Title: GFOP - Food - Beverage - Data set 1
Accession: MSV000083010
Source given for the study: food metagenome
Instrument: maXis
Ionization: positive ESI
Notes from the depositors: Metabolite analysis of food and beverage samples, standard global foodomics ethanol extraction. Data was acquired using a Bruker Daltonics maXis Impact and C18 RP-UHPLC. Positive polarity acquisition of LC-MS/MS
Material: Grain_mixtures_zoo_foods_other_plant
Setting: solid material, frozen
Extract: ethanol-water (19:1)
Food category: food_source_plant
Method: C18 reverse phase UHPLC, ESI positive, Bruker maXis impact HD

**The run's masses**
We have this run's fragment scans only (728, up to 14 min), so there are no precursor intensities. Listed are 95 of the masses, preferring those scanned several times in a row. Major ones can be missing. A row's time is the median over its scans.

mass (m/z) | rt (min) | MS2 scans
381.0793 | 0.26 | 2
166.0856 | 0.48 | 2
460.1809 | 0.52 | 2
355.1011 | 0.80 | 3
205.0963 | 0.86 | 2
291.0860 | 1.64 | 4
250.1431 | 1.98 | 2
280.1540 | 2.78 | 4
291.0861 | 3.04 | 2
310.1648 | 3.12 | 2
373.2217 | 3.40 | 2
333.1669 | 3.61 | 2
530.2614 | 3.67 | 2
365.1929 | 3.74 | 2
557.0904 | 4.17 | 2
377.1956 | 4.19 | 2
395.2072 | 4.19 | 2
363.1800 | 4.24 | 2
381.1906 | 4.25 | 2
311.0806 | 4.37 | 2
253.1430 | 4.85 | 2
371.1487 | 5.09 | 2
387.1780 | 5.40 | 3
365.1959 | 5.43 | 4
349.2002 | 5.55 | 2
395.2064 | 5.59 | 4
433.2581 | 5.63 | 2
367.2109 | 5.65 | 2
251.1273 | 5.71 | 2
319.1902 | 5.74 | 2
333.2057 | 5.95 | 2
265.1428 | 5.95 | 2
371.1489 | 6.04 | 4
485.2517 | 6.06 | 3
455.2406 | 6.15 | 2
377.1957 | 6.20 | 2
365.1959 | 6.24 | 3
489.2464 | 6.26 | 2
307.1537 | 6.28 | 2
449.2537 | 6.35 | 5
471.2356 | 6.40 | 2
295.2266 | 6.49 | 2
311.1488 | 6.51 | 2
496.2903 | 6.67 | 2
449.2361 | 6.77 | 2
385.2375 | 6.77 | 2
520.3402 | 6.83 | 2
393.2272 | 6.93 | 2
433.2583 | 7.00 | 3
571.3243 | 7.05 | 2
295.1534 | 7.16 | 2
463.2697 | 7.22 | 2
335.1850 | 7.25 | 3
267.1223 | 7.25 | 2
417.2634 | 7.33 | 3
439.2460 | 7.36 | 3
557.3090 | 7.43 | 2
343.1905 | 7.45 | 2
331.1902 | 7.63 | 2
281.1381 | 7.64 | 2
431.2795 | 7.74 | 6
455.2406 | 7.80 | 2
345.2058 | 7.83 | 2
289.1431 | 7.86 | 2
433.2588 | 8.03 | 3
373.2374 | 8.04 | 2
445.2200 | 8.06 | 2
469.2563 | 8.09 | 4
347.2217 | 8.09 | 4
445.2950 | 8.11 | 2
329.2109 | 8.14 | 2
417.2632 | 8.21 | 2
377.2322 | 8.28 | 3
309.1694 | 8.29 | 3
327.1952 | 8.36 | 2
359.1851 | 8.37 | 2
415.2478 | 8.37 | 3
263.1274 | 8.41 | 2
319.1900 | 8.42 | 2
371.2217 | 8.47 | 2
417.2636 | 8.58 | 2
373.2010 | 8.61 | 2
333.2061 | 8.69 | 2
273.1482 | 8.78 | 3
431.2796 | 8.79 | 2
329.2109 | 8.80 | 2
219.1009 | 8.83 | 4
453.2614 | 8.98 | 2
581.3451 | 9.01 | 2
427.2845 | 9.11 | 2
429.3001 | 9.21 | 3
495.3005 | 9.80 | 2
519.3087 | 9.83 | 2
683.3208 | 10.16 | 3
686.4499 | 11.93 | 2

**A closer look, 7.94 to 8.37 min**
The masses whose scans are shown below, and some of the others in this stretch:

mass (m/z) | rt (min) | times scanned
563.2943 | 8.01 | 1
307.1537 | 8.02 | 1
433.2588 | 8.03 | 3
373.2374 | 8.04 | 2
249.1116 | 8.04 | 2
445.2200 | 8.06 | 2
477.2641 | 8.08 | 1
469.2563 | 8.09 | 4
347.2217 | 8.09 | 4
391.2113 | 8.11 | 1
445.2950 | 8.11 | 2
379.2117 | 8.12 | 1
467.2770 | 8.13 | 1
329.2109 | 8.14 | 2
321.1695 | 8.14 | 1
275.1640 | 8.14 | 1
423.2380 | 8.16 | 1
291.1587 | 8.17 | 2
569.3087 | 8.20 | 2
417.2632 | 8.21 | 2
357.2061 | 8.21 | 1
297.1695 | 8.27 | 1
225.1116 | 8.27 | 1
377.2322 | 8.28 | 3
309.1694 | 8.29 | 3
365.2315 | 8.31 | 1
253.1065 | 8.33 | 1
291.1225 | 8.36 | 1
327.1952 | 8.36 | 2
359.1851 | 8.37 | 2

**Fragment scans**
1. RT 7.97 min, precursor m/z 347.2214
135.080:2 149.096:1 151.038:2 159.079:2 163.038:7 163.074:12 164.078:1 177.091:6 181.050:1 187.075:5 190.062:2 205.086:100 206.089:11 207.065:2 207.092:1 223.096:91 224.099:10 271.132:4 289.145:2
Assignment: Likely formula C21H30O4 ([M+H]+, ion C21H31O4+). (p = 0.92).
Annotated peaks:
- 163.038 = C9H7O3+
- 163.074 = C10H11O2+
- 177.091 = C11H13O2+
- 187.075 = C12H11O2+
- 205.086 = C12H13O3+
- 223.096 = C12H15O4+

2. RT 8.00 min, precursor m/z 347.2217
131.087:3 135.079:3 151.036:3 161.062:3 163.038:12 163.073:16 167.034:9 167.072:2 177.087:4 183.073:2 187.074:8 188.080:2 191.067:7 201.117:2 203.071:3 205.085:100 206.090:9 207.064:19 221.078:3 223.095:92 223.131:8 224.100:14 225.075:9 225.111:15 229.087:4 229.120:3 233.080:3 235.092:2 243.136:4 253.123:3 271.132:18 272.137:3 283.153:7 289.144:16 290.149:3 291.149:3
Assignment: Likely formula C21H30O4 ([M+H]+, ion C21H31O4+). (p = 0.81).
Annotated peaks:
- 163.038 = C9H7O3+
- 167.034 = C8H7O4+
- 187.074 = C12H11O2+
- 205.085 = C12H13O3+
- 207.064 = C11H11O4+
- 223.095 = C12H15O4+
- 223.131 = C13H19O3+
- 225.111 = C12H17O4+
- 289.144 = C17H21O4+ (C4H10 lost)

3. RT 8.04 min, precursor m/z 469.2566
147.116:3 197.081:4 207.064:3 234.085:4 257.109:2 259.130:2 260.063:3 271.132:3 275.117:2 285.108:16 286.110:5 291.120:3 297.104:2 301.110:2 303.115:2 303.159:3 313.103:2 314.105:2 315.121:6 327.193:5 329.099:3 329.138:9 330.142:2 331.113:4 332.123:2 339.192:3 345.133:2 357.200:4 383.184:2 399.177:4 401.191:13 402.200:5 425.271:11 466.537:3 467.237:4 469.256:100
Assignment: Likely formula C26H38O6 ([M+Na]+, ion C26H38NaO6+). A better scan would help confirm this. (p = 0.83).
Annotated peaks:
- 147.116 = C11H15+
- 197.081 = C10H13O4+
- 207.064 = C11H11O4+
- 271.132 = C17H19O3+
- 285.108 = C15H18NaO4+
- 303.159 = C18H23O4+
- 313.103 = C16H18NaO5+
- 329.099 = C16H18NaO6+
- 329.138 = C19H21O5+
- 331.113 = C16H20NaO6+
- 357.200 = C20H30NaO4+
- 399.177 = C21H28NaO6+ (C5H10 lost)
- 401.191 = C21H30NaO6+ (C5H8 lost)
- 469.256 = C26H38NaO6+ precursor

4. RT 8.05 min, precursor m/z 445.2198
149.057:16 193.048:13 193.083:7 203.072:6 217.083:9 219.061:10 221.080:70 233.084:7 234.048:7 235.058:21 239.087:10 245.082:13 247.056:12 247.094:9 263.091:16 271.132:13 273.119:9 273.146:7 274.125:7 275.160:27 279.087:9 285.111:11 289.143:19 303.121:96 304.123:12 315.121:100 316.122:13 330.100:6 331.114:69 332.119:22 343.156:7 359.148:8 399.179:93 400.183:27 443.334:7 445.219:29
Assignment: Best ion formula, uncertain: C23H34NaO7+. This ion alone may not settle the call. (p = 0.88).
Annotated peaks:
- 149.057 = C7H10NaO2+
- 193.048 = C10H9O4+
- 193.083 = C9H14NaO3+
- 219.061 = C10H12NaO4+
- 221.080 = C12H13O4+
- 239.087 = C10H16NaO5+
- 245.082 = C14H13O4+
- 247.056 = C11H12NaO5+
- 263.091 = C14H15O5+
- 271.132 = C17H19O3+
- 275.160 = C15H24NaO3+
- 279.087 = C14H15O6+
- 289.143 = C17H21O4+
- 315.121 = C16H20NaO5+
- 331.114 = C16H20NaO6+
- 399.179 = C21H28NaO6+ (C2H6O lost)
- 445.219 = C23H34NaO7+ precursor

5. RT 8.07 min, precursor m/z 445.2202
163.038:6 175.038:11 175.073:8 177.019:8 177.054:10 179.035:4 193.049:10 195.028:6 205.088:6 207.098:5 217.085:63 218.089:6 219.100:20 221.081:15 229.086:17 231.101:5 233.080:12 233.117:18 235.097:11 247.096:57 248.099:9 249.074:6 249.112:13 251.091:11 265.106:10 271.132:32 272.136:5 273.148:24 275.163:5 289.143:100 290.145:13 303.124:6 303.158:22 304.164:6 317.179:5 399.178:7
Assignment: Best ion formula, uncertain: C23H34NaO7+. This ion alone may not settle the call. (p = 0.87).
Annotated peaks:
- 163.038 = C9H7O3+
- 175.038 = C10H7O3+
- 177.019 = C9H5O4+
- 177.054 = C10H9O3+
- 193.049 = C10H9O4+
- 195.028 = C9H7O5+
- 207.098 = C10H16NaO3+
- 217.085 = C13H13O3+
- 219.100 = C13H15O3+
- 221.081 = C12H13O4+
- 229.086 = C14H13O3+
- 231.101 = C14H15O3+
- 233.080 = C13H13O4+
- 233.117 = C14H17O3+
- 235.097 = C13H15O4+
- 247.096 = C14H15O4+
- 249.112 = C14H17O4+
- 251.091 = C13H15O5+
- 265.106 = C14H17O5+
- 271.132 = C17H19O3+
- 273.148 = C17H21O3+
- 275.163 = C17H23O3+
- 289.143 = C17H21O4+
- 303.158 = C18H23O4+
- 399.178 = C21H28NaO6+ (C2H6O lost)

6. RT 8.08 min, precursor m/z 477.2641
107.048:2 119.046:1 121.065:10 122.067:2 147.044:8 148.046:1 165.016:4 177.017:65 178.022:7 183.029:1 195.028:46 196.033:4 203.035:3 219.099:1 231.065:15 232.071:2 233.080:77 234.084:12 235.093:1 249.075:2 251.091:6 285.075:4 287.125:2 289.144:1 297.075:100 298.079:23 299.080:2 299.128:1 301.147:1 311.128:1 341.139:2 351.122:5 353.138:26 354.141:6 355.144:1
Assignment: Likely formula C30H36O5 ([M+H]+, ion C30H37O5+). (p = 0.97).
Ranked candidates for C30H36O5 [M+H]+:
- CC(C)=CCC1=C(O)C(CC=C(C)C)(CC=C(C)C)C(=O)C2=C1OC(c1ccc(O)cc1)CC2=O (0.14)
- CC(C)=CCCC(C)=CCc1c(O)c(CC=C(C)C)c(O)c2c1OC(c1ccc(O)cc1)CC2=O (in silico) (0.06)
- CC(C)=CCCC(C)=CCc1c(O)c(CC=C(C)C)c2c(c1O)C(=O)CC(c1ccc(O)cc1)O2 (in silico) (0.04)
- something else (0.76)
Annotated peaks:
- 121.065 = C8H9O+
- 147.044 = C9H7O2+
- 177.017 = C9H5O4+
- 195.028 = C9H7O5+
- 231.065 = C13H11O4+
- 233.080 = C13H13O4+
- 251.091 = C13H15O5+
- 285.075 = C16H13O5+
- 297.075 = C17H13O5+
- 351.122 = C21H19O5+
- 353.138 = C21H21O5+

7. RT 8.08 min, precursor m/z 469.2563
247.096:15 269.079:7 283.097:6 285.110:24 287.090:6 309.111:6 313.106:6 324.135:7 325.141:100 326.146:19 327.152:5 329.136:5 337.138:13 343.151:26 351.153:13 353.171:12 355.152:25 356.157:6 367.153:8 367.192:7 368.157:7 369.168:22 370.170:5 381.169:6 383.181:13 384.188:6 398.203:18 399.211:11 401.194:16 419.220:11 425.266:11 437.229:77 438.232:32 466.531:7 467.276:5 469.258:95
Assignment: Likely formula C26H38O6 ([M+Na]+, ion C26H38NaO6+). A better scan would help confirm this. (p = 0.83).
Annotated peaks:
- 247.096 = C14H15O4+
- 269.079 = C14H14NaO4+
- 287.090 = C16H15O5+
- 325.141 = C18H22NaO4+
- 337.138 = C19H22NaO4+
- 351.153 = C20H24NaO4+
- 353.171 = C20H26NaO4+
- 355.152 = C19H24NaO5+
- 369.168 = C20H26NaO5+
- 399.211 = C22H32NaO5+ (C4H6O lost)
- 425.266 = C25H38NaO4+ (CO2 lost)
- 437.229 = C25H34NaO5+ (CH4O lost)
- 469.258 = C26H38NaO6+ precursor

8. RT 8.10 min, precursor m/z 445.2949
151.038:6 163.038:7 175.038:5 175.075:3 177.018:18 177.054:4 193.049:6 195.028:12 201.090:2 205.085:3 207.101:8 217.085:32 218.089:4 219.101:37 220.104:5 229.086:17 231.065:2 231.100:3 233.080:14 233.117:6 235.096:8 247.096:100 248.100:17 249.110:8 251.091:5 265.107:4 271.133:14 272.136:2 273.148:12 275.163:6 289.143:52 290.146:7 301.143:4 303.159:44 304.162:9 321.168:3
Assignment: Best ion formula, uncertain: C27H41O5+. This spectrum alone may not be enough to confirm it. (p = 0.57).
Annotated peaks:
- 151.038 = C8H7O3+
- 163.038 = C9H7O3+
- 175.038 = C10H7O3+
- 177.018 = C9H5O4+
- 177.054 = C10H9O3+
- 193.049 = C10H9O4+
- 195.028 = C9H7O5+
- 207.101 = C12H15O3+
- 217.085 = C13H13O3+
- 219.101 = C13H15O3+
- 229.086 = C14H13O3+
- 233.080 = C13H13O4+
- 233.117 = C14H17O3+
- 235.096 = C13H15O4+
- 247.096 = C14H15O4+
- 249.110 = C14H17O4+
- 251.091 = C13H15O5+
- 271.133 = C17H19O3+
- 273.148 = C17H21O3+
- 275.163 = C17H23O3+
- 289.143 = C17H21O4+
- 303.159 = C18H23O4+

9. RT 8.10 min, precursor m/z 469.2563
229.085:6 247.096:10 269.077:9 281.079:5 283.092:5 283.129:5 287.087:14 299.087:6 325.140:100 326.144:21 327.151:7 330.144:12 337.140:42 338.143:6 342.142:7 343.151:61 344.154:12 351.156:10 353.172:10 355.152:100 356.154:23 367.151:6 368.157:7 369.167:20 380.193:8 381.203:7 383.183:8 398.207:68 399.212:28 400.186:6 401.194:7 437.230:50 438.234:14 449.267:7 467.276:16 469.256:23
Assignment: Likely formula C26H38O6 ([M+Na]+, ion C26H38NaO6+). (p = 0.85).
Annotated peaks:
- 229.085 = C14H13O3+
- 247.096 = C14H15O4+
- 269.077 = C14H14NaO4+
- 281.079 = C15H14NaO4+
- 283.092 = C15H16NaO4+
- 287.087 = C14H16NaO5+
- 299.087 = C15H16NaO5+
- 325.140 = C18H22NaO4+
- 337.140 = C19H22NaO4+
- 351.156 = C20H24NaO4+
- 353.172 = C20H26NaO4+
- 355.152 = C19H24NaO5+
- 367.151 = C20H24NaO5+
- 369.167 = C20H26NaO5+
- 437.230 = C25H34NaO5+ (CH4O lost)
- 469.256 = C26H38NaO6+ precursor

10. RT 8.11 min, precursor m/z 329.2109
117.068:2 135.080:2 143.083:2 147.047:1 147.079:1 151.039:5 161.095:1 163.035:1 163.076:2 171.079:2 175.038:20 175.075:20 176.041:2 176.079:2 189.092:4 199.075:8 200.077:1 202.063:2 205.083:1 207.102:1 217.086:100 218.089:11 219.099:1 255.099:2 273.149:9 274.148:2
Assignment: Likely formula C21H28O3 ([M+H]+, ion C21H29O3+). (p = 0.85).
Annotated peaks:
- 151.039 = C8H7O3+
- 175.038 = C10H7O3+
- 175.075 = C11H11O2+
- 199.075 = C13H11O2+
- 217.086 = C13H13O3+
- 273.149 = C17H21O3+ (C4H8 lost)

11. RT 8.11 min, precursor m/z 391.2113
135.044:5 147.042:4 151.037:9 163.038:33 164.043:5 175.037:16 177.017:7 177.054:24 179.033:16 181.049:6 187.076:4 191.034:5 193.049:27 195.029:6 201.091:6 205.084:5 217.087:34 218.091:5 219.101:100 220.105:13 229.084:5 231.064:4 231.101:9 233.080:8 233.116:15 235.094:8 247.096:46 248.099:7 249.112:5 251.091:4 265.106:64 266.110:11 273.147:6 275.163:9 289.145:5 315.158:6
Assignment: Likely formula C22H30O6 ([M+H]+, ion C22H31O6+). (p = 0.87).
Annotated peaks:
- 135.044 = C8H7O2+
- 151.037 = C8H7O3+
- 163.038 = C9H7O3+
- 175.037 = C10H7O3+
- 177.017 = C9H5O4+
- 177.054 = C10H9O3+
- 179.033 = C9H7O4+
- 181.049 = C9H9O4+
- 187.076 = C12H11O2+
- 191.034 = C10H7O4+
- 193.049 = C10H9O4+
- 195.029 = C9H7O5+
- 201.091 = C13H13O2+
- 205.084 = C12H13O3+
- 219.101 = C13H15O3+
- 229.084 = C14H13O3+
- 231.064 = C13H11O4+
- 231.101 = C14H15O3+
- 233.080 = C13H13O4+
- 233.116 = C14H17O3+
- 235.094 = C13H15O4+
- 247.096 = C14H15O4+
- 249.112 = C14H17O4+
- 251.091 = C13H15O5+
- 265.106 = C14H17O5+
- 273.147 = C17H21O3+
- 275.163 = C17H23O3+
- 315.158 = C19H23O4+ (C3H8O2 lost)

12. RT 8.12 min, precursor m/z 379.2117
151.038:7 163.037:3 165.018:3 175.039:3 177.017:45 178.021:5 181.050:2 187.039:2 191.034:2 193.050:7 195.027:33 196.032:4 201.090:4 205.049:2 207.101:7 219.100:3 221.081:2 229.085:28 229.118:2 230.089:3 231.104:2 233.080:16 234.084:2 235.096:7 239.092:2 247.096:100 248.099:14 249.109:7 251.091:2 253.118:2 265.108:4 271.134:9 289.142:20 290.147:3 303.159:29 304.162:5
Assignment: Likely formula C21H30O6 ([M+H]+, ion C21H31O6+). (p = 0.85).
Annotated peaks:
- 151.038 = C8H7O3+
- 177.017 = C9H5O4+
- 193.050 = C10H9O4+
- 195.027 = C9H7O5+
- 207.101 = C12H15O3+
- 233.080 = C13H13O4+
- 235.096 = C13H15O4+
- 247.096 = C14H15O4+
- 249.109 = C14H17O4+
- 289.142 = C17H21O4+ (C4H10O2 lost)
- 303.159 = C18H23O4+ (C3H8O2 lost)

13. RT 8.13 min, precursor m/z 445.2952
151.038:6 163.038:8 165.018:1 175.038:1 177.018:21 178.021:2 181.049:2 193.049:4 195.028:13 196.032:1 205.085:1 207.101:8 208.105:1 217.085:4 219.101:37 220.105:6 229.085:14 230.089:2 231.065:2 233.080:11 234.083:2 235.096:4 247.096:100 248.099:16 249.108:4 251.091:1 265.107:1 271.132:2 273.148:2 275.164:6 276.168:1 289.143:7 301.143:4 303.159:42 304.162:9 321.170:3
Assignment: Candidate ion formulas, none certain: C27H41O5+ 0.62. Under C27H41O5+: peaks explained: 303.159 C18H23O4+, 289.143 C17H21O4+, 275.164 C17H23O3+, 247.096 C14H15O4+, 235.096 C13H15O4+, 233.080 C13H13O4+, 229.085 C14H13O3+, 219.101 C13H15O3+, 217.085 C13H13O3+, 207.101 C12H15O3+, 195.028 C9H7O5+, 177.018 C9H5O4+, 163.038 C9H7O3+, 151.038 C8H7O3+. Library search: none.

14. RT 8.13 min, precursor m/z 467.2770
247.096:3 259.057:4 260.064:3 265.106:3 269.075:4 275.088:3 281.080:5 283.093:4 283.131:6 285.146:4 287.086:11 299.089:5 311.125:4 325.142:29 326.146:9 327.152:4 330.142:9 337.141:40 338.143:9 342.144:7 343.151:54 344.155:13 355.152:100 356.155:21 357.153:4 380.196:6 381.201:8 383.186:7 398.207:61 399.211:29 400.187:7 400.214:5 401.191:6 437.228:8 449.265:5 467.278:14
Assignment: Candidate ion formulas, none certain: C22H44O8P+ 0.78; C27H40NaO5+ 0.14. Top candidate: [M+H]+ of C22H43O8P. Under C22H44O8P+: assigned product ions: 449.265 C22H42O7P+, 437.228 C20H38O8P+, 381.201 C17H34O7P+, 355.152 C14H28O8P+, 343.151 C13H28O8P+, 337.141 C14H26O7P+, 325.142 C13H26O7P+, 299.089 C10H20O8P+, 287.086 C9H20O8P+, 285.146 C11H26O6P+, 283.131 C11H24O6P+, 269.075 C9H18O7P+. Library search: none.

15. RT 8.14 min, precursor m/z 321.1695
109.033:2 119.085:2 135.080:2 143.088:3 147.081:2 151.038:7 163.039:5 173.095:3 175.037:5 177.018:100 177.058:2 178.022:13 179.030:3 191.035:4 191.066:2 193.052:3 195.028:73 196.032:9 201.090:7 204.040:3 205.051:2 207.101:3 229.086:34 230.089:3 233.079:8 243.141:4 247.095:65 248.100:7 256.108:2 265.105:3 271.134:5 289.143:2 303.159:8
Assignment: Likely formula C18H24O5 ([M+H]+, ion C18H25O5+). (p = 0.84).
Ranked candidates for C18H24O5 [M+H]+:
- CC(C)=CCc1c(O)c(C(=O)O)c(C)c2c1OC(C(C)(C)O)C2 (0.07)
- COC(=O)c1c(O)c2c(c3c1OC(C)(C)CC3)OC(C)(C)CC2 (0.04)
- something else (0.89)
Annotated peaks:
- 151.038 = C8H7O3+
- 163.039 = C9H7O3+
- 175.037 = C10H7O3+
- 177.018 = C9H5O4+
- 195.028 = C9H7O5+
- 201.090 = C13H13O2+
- 233.079 = C13H13O4+ (C5H12O lost)
- 247.095 = C14H15O4+ (C4H10O lost)
- 271.134 = C17H19O3+
- 303.159 = C18H23O4+ (H2O lost)

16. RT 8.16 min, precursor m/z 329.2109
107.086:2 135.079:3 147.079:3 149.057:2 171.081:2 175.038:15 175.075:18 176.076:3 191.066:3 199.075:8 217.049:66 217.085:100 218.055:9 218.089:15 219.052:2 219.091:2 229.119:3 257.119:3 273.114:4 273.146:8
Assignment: Likely formula C21H28O3 ([M+H]+, ion C21H29O3+). (p = 0.80).
Annotated peaks:
- 175.038 = C10H7O3+
- 175.075 = C11H11O2+
- 199.075 = C13H11O2+
- 217.085 = C13H13O3+
- 273.146 = C17H21O3+ (C4H8 lost)

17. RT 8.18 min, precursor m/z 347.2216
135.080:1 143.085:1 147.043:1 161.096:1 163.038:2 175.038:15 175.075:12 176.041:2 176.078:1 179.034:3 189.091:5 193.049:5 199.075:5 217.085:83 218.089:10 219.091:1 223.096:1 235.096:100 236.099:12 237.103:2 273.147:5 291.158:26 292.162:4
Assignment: [M+H]+ of C21H30O4; a weak lead is Deoxyhumulone, CC(C)=CCc1c(O)c(CC=C(C)C)c(O)c(C(=O)CC(C)C)c1O or something close to it. (p = 0.51).
Ranked candidates for C21H30O4 [M+H]+:
- Deoxyhumulone, CC(C)=CCc1c(O)c(CC=C(C)C)c(O)c(C(=O)CC(C)C)c1O (0.26)
- deoxyadlupulone, CCC(C)C(=O)c1c(O)c(CC=C(C)C)c(O)c(CC=C(C)C)c1O (0.13)
- something else (0.61)
Annotated peaks:
- 175.038 = C10H7O3+
- 175.075 = C11H11O2+
- 189.091 = C12H13O2+
- 193.049 = C10H9O4+
- 217.085 = C13H13O3+
- 235.096 = C13H15O4+
- 273.147 = C17H21O3+ (C4H10O lost)
- 291.158 = C17H23O4+ (C4H8 lost)

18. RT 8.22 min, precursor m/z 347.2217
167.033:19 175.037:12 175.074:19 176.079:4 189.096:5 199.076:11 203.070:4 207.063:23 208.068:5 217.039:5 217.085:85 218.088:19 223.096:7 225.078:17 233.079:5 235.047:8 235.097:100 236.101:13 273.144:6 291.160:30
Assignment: [M+H]+ of C21H30O4; a weak lead is Deoxyhumulone, CC(C)=CCc1c(O)c(CC=C(C)C)c(O)c(C(=O)CC(C)C)c1O or something close to it. (p = 0.51).
Ranked candidates for C21H30O4 [M+H]+:
- Deoxyhumulone, CC(C)=CCc1c(O)c(CC=C(C)C)c(O)c(C(=O)CC(C)C)c1O (0.25)
- deoxyadlupulone, CCC(C)C(=O)c1c(O)c(CC=C(C)C)c(O)c(CC=C(C)C)c1O (0.13)
- something else (0.62)
Annotated peaks:
- 167.033 = C8H7O4+
- 175.037 = C10H7O3+
- 175.074 = C11H11O2+
- 203.070 = C12H11O3+
- 207.063 = C11H11O4+
- 217.085 = C13H13O3+
- 223.096 = C12H15O4+
- 233.079 = C13H13O4+
- 235.097 = C13H15O4+
- 291.160 = C17H23O4+ (C4H8 lost)

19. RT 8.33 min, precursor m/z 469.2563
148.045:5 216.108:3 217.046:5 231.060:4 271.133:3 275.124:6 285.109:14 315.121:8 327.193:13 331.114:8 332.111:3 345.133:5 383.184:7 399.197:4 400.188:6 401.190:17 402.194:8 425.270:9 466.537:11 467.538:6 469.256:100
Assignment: Likely formula C26H38O6 ([M+Na]+, ion C26H38NaO6+). This ion alone may not settle the call. (p = 0.76).
Annotated peaks:
- 217.046 = C10H10NaO4+
- 231.060 = C11H12NaO4+
- 271.133 = C17H19O3+
- 275.124 = C14H20NaO4+
- 401.190 = C21H30NaO6+ (C5H8 lost)
- 469.256 = C26H38NaO6+ precursor

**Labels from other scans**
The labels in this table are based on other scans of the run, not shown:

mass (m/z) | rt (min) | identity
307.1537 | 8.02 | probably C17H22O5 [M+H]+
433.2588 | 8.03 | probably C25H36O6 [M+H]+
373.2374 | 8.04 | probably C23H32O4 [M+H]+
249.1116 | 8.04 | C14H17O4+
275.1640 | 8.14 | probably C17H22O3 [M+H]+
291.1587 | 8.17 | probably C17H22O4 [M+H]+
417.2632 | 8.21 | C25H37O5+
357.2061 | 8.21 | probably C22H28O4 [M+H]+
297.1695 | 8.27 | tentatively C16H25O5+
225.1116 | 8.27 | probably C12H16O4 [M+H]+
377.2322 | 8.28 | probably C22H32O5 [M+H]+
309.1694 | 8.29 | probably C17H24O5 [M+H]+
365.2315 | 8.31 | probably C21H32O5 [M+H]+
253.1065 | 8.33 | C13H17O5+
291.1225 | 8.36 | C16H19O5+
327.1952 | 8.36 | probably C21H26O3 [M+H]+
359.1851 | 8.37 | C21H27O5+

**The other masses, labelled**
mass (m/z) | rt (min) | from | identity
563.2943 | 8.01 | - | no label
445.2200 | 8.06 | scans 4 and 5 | tentatively C23H34NaO7+
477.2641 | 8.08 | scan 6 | probably C30H36O5 [M+H]+
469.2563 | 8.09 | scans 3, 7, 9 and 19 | probably C26H38O6 [M+Na]+
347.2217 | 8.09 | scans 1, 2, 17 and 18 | tentatively Deoxyhumulone or an isomer, C21H30O4 [M+H]+
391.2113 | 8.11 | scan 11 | probably C22H30O6 [M+H]+
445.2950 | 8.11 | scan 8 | tentatively C27H41O5+
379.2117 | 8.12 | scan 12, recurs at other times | probably C21H30O6 [M+H]+ (perhaps background, or a peak's tail)
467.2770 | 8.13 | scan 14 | no label
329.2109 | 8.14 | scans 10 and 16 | probably C21H28O3 [M+H]+
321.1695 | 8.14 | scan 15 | probably C18H24O5 [M+H]+
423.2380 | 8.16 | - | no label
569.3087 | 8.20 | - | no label